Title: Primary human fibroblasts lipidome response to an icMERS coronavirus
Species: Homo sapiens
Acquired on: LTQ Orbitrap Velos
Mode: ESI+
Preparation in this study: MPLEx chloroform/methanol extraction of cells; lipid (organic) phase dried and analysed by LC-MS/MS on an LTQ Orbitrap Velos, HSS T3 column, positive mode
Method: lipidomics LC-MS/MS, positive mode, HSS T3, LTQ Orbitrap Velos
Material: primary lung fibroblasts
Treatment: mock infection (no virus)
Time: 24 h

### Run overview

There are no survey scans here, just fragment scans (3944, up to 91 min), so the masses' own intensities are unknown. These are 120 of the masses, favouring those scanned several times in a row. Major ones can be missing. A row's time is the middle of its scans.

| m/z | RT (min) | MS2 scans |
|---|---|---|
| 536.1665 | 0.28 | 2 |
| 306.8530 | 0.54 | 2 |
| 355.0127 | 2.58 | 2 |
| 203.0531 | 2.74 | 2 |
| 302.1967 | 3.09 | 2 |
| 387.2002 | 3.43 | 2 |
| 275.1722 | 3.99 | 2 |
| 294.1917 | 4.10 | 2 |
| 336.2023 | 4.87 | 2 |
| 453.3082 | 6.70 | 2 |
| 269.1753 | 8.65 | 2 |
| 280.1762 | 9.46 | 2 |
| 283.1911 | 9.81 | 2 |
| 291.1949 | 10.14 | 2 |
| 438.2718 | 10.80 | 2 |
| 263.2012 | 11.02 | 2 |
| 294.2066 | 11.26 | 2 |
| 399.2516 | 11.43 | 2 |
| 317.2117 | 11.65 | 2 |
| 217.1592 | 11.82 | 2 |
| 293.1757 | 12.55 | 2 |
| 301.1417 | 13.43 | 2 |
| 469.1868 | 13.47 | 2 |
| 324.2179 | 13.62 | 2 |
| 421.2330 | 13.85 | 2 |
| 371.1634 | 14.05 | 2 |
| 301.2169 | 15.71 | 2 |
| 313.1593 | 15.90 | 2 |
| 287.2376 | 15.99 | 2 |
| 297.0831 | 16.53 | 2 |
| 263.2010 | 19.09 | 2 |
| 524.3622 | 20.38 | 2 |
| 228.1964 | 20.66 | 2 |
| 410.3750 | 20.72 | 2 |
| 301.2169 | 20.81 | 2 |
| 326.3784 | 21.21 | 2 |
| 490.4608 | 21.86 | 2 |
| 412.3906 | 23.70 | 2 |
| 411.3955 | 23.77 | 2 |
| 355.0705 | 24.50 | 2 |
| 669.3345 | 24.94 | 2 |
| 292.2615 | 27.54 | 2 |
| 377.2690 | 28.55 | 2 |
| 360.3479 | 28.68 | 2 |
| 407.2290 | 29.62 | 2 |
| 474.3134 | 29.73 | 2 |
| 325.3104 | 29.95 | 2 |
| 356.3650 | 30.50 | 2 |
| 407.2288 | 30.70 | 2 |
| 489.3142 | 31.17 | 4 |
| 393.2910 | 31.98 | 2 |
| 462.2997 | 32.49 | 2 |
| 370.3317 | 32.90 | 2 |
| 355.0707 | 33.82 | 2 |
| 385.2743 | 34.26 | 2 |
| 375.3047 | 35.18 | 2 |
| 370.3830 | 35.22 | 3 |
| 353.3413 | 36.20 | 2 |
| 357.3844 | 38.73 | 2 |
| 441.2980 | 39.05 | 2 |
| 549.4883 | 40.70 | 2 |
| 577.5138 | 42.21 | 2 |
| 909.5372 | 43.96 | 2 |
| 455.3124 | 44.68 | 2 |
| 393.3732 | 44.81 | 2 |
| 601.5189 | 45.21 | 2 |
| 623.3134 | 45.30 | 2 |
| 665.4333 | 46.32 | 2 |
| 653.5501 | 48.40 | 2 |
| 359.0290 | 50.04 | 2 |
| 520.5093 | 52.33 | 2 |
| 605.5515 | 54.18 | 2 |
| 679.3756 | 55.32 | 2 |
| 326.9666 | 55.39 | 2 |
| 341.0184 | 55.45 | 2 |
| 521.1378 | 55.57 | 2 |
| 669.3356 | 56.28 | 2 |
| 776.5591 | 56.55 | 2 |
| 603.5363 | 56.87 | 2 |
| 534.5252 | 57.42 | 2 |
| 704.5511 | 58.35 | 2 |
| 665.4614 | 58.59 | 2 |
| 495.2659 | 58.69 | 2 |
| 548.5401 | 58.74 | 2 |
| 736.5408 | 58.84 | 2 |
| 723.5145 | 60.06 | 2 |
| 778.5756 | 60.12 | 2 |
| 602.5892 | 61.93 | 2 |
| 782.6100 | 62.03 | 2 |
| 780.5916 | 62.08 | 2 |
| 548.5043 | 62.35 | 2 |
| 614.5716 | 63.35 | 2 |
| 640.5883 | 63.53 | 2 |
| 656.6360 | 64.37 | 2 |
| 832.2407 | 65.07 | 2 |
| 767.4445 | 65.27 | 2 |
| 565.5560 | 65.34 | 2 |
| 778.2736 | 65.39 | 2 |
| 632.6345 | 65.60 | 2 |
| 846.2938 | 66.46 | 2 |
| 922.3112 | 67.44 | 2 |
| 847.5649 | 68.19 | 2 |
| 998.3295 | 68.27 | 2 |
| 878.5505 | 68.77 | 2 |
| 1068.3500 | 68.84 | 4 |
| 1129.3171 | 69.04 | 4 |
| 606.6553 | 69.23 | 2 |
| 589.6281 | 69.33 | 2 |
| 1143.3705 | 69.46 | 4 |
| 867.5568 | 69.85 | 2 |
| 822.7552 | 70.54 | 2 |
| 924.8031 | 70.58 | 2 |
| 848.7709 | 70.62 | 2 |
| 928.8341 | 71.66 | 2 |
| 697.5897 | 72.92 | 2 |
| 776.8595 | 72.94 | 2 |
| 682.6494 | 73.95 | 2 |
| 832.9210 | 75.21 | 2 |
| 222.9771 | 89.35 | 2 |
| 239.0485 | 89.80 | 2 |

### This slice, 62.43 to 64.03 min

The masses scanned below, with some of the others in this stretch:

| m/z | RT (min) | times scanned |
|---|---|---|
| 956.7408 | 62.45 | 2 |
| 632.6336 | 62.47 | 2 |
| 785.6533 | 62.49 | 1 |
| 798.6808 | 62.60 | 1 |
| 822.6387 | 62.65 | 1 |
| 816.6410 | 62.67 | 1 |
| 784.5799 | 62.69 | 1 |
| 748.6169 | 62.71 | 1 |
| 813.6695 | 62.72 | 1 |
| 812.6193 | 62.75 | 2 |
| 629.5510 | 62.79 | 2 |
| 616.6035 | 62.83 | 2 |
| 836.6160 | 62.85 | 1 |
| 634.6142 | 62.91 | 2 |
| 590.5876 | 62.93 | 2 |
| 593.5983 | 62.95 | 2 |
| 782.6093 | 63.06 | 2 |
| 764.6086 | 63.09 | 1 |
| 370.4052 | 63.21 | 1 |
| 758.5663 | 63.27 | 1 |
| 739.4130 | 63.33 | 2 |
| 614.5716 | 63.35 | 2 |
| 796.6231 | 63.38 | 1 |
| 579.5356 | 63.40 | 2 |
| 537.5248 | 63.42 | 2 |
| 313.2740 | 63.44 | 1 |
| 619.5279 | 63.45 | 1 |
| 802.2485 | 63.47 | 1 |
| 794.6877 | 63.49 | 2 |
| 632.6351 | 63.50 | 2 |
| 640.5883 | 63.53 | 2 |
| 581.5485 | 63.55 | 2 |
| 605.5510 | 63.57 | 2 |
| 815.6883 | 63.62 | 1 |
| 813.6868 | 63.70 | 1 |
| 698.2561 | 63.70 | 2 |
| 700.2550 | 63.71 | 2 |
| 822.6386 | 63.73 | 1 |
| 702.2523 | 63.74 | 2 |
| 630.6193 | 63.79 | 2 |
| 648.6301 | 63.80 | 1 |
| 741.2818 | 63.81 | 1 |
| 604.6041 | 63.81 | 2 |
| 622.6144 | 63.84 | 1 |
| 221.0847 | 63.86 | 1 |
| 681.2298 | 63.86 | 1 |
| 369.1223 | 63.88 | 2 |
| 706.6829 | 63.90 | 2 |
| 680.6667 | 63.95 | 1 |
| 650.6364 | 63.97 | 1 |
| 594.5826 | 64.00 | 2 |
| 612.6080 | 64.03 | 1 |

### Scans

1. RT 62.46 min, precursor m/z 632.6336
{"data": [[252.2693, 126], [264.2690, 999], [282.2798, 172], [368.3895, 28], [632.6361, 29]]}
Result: The fragments point to ceramide: Cer 18:1;O2/24:0, C42H83NO3, [M+H-H2O]+. Double-bond positions are not determined.
Peaks:
- 252.2693 = C17H34N+
- 264.2690 = C18H34N+
- 282.2798 = C18H36NO+
- 632.6361 = C42H82NO2+ precursor

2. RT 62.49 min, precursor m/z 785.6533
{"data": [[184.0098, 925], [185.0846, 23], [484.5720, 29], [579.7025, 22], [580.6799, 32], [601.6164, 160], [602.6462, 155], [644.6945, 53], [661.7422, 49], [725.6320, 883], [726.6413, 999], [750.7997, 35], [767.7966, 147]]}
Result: Tentative composition C45H90N2O6P+.
Peaks:
- 725.6320 = C43H86N2O4P+

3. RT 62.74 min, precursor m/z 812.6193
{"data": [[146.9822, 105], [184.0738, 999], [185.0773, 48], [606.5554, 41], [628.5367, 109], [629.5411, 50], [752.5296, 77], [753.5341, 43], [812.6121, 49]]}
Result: Likely formula C46H86NO8P ([M+H]+, ion C46H87NO8P+).
Peaks:
- 184.0738 = C5H15NO4P+
- 812.6121 = C46H87NO8P+ precursor

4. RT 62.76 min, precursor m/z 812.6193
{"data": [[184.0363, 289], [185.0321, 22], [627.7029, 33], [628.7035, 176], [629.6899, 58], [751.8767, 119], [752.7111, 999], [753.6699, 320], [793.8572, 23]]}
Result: The ion is C46H87NO8P+. This scan alone may not settle the call. Some main peaks are unassigned, so the spectrum may be mixed.

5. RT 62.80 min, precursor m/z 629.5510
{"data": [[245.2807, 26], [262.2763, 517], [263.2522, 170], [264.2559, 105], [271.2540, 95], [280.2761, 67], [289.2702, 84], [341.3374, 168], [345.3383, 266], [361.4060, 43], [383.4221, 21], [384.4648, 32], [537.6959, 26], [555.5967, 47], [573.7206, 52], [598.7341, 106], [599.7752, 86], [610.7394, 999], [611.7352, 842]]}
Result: Tentative composition C41H73O4+. Some main peaks are unassigned, so the spectrum may be mixed.

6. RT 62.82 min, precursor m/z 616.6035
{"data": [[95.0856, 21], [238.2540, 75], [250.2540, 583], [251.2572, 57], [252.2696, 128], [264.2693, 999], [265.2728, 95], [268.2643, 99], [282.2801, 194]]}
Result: Fragments are those of a ceramide. Mass fits Cer 41:2;O2, C41H79NO3, as [M+H-H2O]+. Sum composition; the individual chains are not resolved.
Peaks:
- 238.2540 = C16H32N+
- 250.2540 = C17H32N+
- 252.2696 = C17H34N+
- 264.2693 = C18H34N+
- 268.2643 = C17H34NO+
- 282.2801 = C18H36NO+

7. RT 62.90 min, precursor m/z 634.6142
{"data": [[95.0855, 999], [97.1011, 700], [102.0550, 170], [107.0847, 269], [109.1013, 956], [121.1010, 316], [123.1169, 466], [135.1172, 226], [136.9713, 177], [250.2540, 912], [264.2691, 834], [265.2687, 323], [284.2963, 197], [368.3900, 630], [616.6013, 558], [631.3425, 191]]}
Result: Elutes with scan 6, and together they fit one molecule, C41H79NO3, as [M+H-H2O]+ there and [M+H]+ here. So this ion is probably C41H80NO3+.
Peaks:
- 95.0855 = C7H11+
- 97.1011 = C7H13+
- 102.0550 = C4H8NO2+
- 107.0847 = C8H11+
- 109.1013 = C8H13+
- 121.1010 = C9H13+
- 123.1169 = C9H15+
- 135.1172 = C10H15+
- 250.2540 = C17H32N+
- 264.2691 = C18H34N+
- 284.2963 = C18H38NO+
- 368.3900 = C24H50NO+
- 616.6013 = C41H78NO2+

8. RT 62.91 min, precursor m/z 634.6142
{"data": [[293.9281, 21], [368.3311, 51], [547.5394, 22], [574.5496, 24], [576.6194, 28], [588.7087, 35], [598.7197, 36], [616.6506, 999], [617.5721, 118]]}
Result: Elutes with scan 6, and together they fit one molecule, C41H79NO3, as [M+H-H2O]+ there and [M+H]+ here. From this scan alone: Reads as inorganic or metal-containing ion.

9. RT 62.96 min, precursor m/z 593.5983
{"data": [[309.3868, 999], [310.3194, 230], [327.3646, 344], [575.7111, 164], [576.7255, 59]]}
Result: The ion is C38H77N2O2+. This scan alone may not settle the call. Some main peaks are unassigned, so the spectrum may be mixed.

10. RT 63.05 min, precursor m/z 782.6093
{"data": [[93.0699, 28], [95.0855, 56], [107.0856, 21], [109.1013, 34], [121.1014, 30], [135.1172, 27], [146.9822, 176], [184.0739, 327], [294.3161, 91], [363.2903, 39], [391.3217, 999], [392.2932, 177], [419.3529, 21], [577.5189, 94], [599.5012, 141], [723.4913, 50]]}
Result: The ion is C45H85NO7P+.
Peaks:
- 95.0855 = C7H11+
- 184.0739 = C5H15NO4P+
- 294.3161 = C20H40N+
- 391.3217 = C25H43O3+
- 392.2932 = C20H43NO4P+
- 577.5189 = C37H69O4+

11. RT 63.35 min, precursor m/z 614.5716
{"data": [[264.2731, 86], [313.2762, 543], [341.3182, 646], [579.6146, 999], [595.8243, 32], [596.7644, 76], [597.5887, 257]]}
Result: Tentative composition C37H76NO5+. This scan alone may not settle the call. Some main peaks are unassigned, so the spectrum may be mixed.

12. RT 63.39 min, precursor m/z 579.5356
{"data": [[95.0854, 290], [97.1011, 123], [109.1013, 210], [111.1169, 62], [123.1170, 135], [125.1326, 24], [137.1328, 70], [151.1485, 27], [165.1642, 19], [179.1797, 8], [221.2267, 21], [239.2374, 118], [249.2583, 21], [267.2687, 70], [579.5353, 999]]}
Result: The ion is C37H71O4+. Class: Glycerolipids.
Peaks:
- 95.0854 = C7H11+
- 97.1011 = C7H13+
- 109.1013 = C8H13+
- 111.1169 = C8H15+
- 123.1170 = C9H15+
- 125.1326 = C9H17+
- 137.1328 = C10H17+
- 151.1485 = C11H19+
- 165.1642 = C12H21+
- 221.2267 = C16H29+
- 239.2374 = C16H31O+
- 249.2583 = C18H33+
- 267.2687 = C18H35O+
- 579.5353 = C37H71O4+ precursor

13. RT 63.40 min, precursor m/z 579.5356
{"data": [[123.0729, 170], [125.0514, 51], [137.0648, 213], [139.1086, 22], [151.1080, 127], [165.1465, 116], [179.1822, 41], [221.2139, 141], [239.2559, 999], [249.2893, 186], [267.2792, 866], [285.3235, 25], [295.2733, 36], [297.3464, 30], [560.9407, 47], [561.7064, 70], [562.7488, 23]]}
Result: The ion is C37H71O4+. This scan alone may not settle the call.

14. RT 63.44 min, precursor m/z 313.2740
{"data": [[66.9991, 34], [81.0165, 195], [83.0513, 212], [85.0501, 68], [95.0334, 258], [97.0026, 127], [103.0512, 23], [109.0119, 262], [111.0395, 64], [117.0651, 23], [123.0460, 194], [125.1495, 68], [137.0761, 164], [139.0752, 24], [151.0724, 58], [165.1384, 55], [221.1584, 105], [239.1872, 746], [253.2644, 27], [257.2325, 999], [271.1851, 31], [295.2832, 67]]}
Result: Tentative composition C19H37O3+. This scan alone may not settle the call. Some main peaks are unassigned, so the spectrum may be mixed.

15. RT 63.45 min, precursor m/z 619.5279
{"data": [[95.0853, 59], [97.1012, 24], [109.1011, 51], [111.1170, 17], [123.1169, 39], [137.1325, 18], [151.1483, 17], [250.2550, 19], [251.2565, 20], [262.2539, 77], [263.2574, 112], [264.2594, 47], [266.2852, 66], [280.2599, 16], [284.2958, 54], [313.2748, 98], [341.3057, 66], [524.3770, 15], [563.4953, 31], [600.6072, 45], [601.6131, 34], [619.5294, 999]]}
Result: The ion is C37H72NaO5+. This scan alone may not settle the call.

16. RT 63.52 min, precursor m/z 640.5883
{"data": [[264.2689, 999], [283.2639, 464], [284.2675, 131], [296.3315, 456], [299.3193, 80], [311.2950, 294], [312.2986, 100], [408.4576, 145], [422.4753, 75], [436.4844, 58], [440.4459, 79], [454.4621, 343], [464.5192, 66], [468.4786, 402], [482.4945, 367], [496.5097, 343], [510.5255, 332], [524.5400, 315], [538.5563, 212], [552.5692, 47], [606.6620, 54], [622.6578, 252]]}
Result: The ion is C39H78NO5+.
Peaks:
- 264.2689 = C18H34N+
- 283.2639 = C18H35O2+
- 296.3315 = C20H42N+
- 311.2950 = C20H39O2+
- 408.4576 = C28H58N+
- 440.4459 = C28H58NO2+
- 454.4621 = C29H60NO2+
- 464.5192 = C32H66N+
- 468.4786 = C30H62NO2+
- 482.4945 = C31H64NO2+
- 496.5097 = C32H66NO2+
- 510.5255 = C33H68NO2+
- 524.5400 = C34H70NO2+
- 538.5563 = C35H72NO2+

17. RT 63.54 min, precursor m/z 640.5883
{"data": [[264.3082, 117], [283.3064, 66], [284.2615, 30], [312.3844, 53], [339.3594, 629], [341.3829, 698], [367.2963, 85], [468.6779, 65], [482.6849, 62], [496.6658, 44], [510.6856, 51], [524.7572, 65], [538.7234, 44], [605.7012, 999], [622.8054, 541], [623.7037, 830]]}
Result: Tentative composition C39H78NO5+. Some main peaks are unassigned, so the spectrum may be mixed.

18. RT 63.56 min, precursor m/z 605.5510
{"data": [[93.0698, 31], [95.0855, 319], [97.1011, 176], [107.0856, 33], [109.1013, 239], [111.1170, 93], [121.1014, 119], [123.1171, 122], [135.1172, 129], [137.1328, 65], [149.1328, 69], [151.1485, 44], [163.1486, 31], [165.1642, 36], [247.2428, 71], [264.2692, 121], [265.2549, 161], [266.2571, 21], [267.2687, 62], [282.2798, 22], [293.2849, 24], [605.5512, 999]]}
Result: Likely formula C39H74O5 ([M+H-H2O]+, ion C39H73O4+).
Peaks:
- 93.0698 = C7H9+
- 95.0855 = C7H11+
- 97.1011 = C7H13+
- 107.0856 = C8H11+
- 109.1013 = C8H13+
- 111.1170 = C8H15+
- 121.1014 = C9H13+
- 123.1171 = C9H15+
- 135.1172 = C10H15+
- 137.1328 = C10H17+
- 149.1328 = C11H17+
- 151.1485 = C11H19+
- 163.1486 = C12H19+
- 165.1642 = C12H21+
- 247.2428 = C18H31+
- 267.2687 = C18H35O+
- 293.2849 = C20H37O+
- 605.5512 = C39H73O4+ precursor

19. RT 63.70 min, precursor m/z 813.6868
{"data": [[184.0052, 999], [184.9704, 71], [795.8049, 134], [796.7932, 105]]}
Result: Tentative composition C47H94N2O6P+. This scan alone may not settle the call. Some main peaks are unassigned, so the spectrum may be mixed.

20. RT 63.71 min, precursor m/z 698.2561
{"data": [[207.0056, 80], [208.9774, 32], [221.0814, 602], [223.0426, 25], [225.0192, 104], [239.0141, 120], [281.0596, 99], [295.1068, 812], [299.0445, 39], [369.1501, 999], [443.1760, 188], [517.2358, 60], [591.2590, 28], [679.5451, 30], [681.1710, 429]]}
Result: Reads as siloxane background ion. This scan alone may not settle the call.

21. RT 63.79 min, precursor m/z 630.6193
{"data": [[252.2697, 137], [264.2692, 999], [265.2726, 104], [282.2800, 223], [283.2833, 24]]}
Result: ceramide; Cer 18:1;O2/24:1; C42H81NO3; [M+H-H2O]+.
Peaks:
- 252.2697 = C17H34N+
- 264.2692 = C18H34N+
- 282.2800 = C18H36NO+

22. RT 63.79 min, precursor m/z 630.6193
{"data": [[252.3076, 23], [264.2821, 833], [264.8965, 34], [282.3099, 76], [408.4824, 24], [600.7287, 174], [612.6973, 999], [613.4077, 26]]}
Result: The ion is C42H80NO2+. This scan alone may not settle the call. Some main peaks are unassigned, so the spectrum may be mixed.

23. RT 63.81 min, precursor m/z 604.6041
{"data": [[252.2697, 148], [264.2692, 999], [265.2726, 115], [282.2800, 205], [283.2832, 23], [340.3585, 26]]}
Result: The fragments point to ceramide: Cer 18:1;O2/22:0, C40H79NO3, [M+H-H2O]+.
Peaks:
- 252.2697 = C17H34N+
- 264.2692 = C18H34N+
- 282.2800 = C18H36NO+

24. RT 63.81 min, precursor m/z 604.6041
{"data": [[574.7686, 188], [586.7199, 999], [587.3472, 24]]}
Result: The ion is C40H78NO2+. This scan alone may not settle the call. Some main peaks are unassigned, so the spectrum may be mixed.

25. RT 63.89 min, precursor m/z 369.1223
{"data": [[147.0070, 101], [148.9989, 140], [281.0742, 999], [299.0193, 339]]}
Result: Reads as siloxane background ion. This scan alone may not settle the call.

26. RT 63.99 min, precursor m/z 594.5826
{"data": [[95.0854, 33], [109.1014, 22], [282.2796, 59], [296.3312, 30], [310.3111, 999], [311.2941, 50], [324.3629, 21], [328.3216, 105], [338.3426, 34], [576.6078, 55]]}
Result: Likely formula C38H75NO3 ([M+H]+, ion C38H76NO3+).
Peaks:
- 282.2796 = C18H36NO+
- 310.3111 = C20H40NO+
- 311.2941 = C20H39O2+
- 328.3216 = C20H42NO2+
Chance of each structure for C38H75NO3 [M+H]+:
- 2-(octadecanoylamino)ethyl octadecanoate, CCCCCCCCCCCCCCCCCC(=O)NCCOC(=O)CCCCCCCCCCCCCCCCC, p=18%
- N-(2-hydroxyethyl)-N-octadecanoyloctadecanamide, CCCCCCCCCCCCCCCCCC(=O)N(CCO)C(=O)CCCCCCCCCCCCCCCCC, p=3%
- not listed, p=79%

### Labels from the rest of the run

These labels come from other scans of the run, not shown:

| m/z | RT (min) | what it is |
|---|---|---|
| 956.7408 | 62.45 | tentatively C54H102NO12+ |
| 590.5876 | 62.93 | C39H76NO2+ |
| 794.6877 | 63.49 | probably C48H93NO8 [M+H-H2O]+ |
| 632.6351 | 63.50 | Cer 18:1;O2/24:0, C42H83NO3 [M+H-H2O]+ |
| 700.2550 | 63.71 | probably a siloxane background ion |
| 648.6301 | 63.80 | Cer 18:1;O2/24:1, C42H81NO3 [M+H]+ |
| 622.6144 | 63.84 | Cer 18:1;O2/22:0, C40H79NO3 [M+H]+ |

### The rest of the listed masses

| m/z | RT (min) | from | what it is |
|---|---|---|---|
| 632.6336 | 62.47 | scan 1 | Cer 18:1;O2/24:0, C42H83NO3 [M+H-H2O]+ |
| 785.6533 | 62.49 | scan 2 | tentatively C45H90N2O6P+ |
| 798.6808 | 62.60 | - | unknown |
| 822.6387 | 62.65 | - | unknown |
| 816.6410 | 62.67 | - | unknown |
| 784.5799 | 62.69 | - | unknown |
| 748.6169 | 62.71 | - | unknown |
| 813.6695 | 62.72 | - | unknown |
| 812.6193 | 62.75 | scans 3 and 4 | probably C46H86NO8P [M+H]+ |
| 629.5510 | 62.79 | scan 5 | tentatively C41H73O4+ (the spectrum may be mixed) |
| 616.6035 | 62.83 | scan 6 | Cer 41:2;O2, C41H79NO3 [M+H-H2O]+ |
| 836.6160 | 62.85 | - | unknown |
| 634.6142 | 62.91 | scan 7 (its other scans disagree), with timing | probably [M+H]+ of the molecule that gives 616.6035 (Cer 41:2;O2) |
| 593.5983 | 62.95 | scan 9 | probably C38H77N2O2+ (the spectrum may be mixed) |
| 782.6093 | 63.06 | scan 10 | C45H85NO7P+ |
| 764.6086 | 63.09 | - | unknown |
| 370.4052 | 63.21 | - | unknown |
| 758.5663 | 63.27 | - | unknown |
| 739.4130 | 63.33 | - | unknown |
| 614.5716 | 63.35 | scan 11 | tentatively C37H76NO5+ (the spectrum may be mixed) |
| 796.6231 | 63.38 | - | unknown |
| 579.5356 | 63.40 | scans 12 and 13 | C37H71O4+ |
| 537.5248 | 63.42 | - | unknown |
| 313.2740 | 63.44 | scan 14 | tentatively C19H37O3+ (the spectrum may be mixed) |
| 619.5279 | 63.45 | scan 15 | probably C37H72NaO5+ |
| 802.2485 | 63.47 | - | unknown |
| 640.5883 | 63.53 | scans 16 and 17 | C39H78NO5+ |
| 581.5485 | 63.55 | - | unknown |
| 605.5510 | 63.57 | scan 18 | probably C39H74O5 [M+H-H2O]+ |
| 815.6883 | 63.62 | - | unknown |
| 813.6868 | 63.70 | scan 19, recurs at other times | tentatively C47H94N2O6P+ (the spectrum may be mixed) (perhaps background, or a peak's tail) |
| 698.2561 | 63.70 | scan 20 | probably a siloxane background ion |
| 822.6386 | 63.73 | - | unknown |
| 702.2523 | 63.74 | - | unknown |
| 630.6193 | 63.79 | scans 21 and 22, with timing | probably [M+H-H2O]+ of the molecule that gives 648.6301 (Cer 18:1;O2/24:1) |
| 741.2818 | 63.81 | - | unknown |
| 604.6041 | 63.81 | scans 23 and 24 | Cer 18:1;O2/22:0, C40H79NO3 [M+H-H2O]+ |
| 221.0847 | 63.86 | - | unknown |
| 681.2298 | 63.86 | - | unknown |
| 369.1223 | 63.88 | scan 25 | probably a siloxane background ion |
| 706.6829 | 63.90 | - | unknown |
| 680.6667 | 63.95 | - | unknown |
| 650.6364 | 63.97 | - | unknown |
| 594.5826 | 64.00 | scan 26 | probably C38H75NO3 [M+H]+ |
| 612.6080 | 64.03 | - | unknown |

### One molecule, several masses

- At 62.83 min, 2 masses probably come from one molecule, Cer 41:2;O2 (C41H79NO3): 616.6035 [M+H-H2O]+ and 634.6142 [M+H]+.
- At 63.80 min, 2 masses probably come from one molecule, Cer 18:1;O2/24:1 (C42H81NO3): 648.6301 [M+H]+ and 630.6193 [M+H-H2O]+.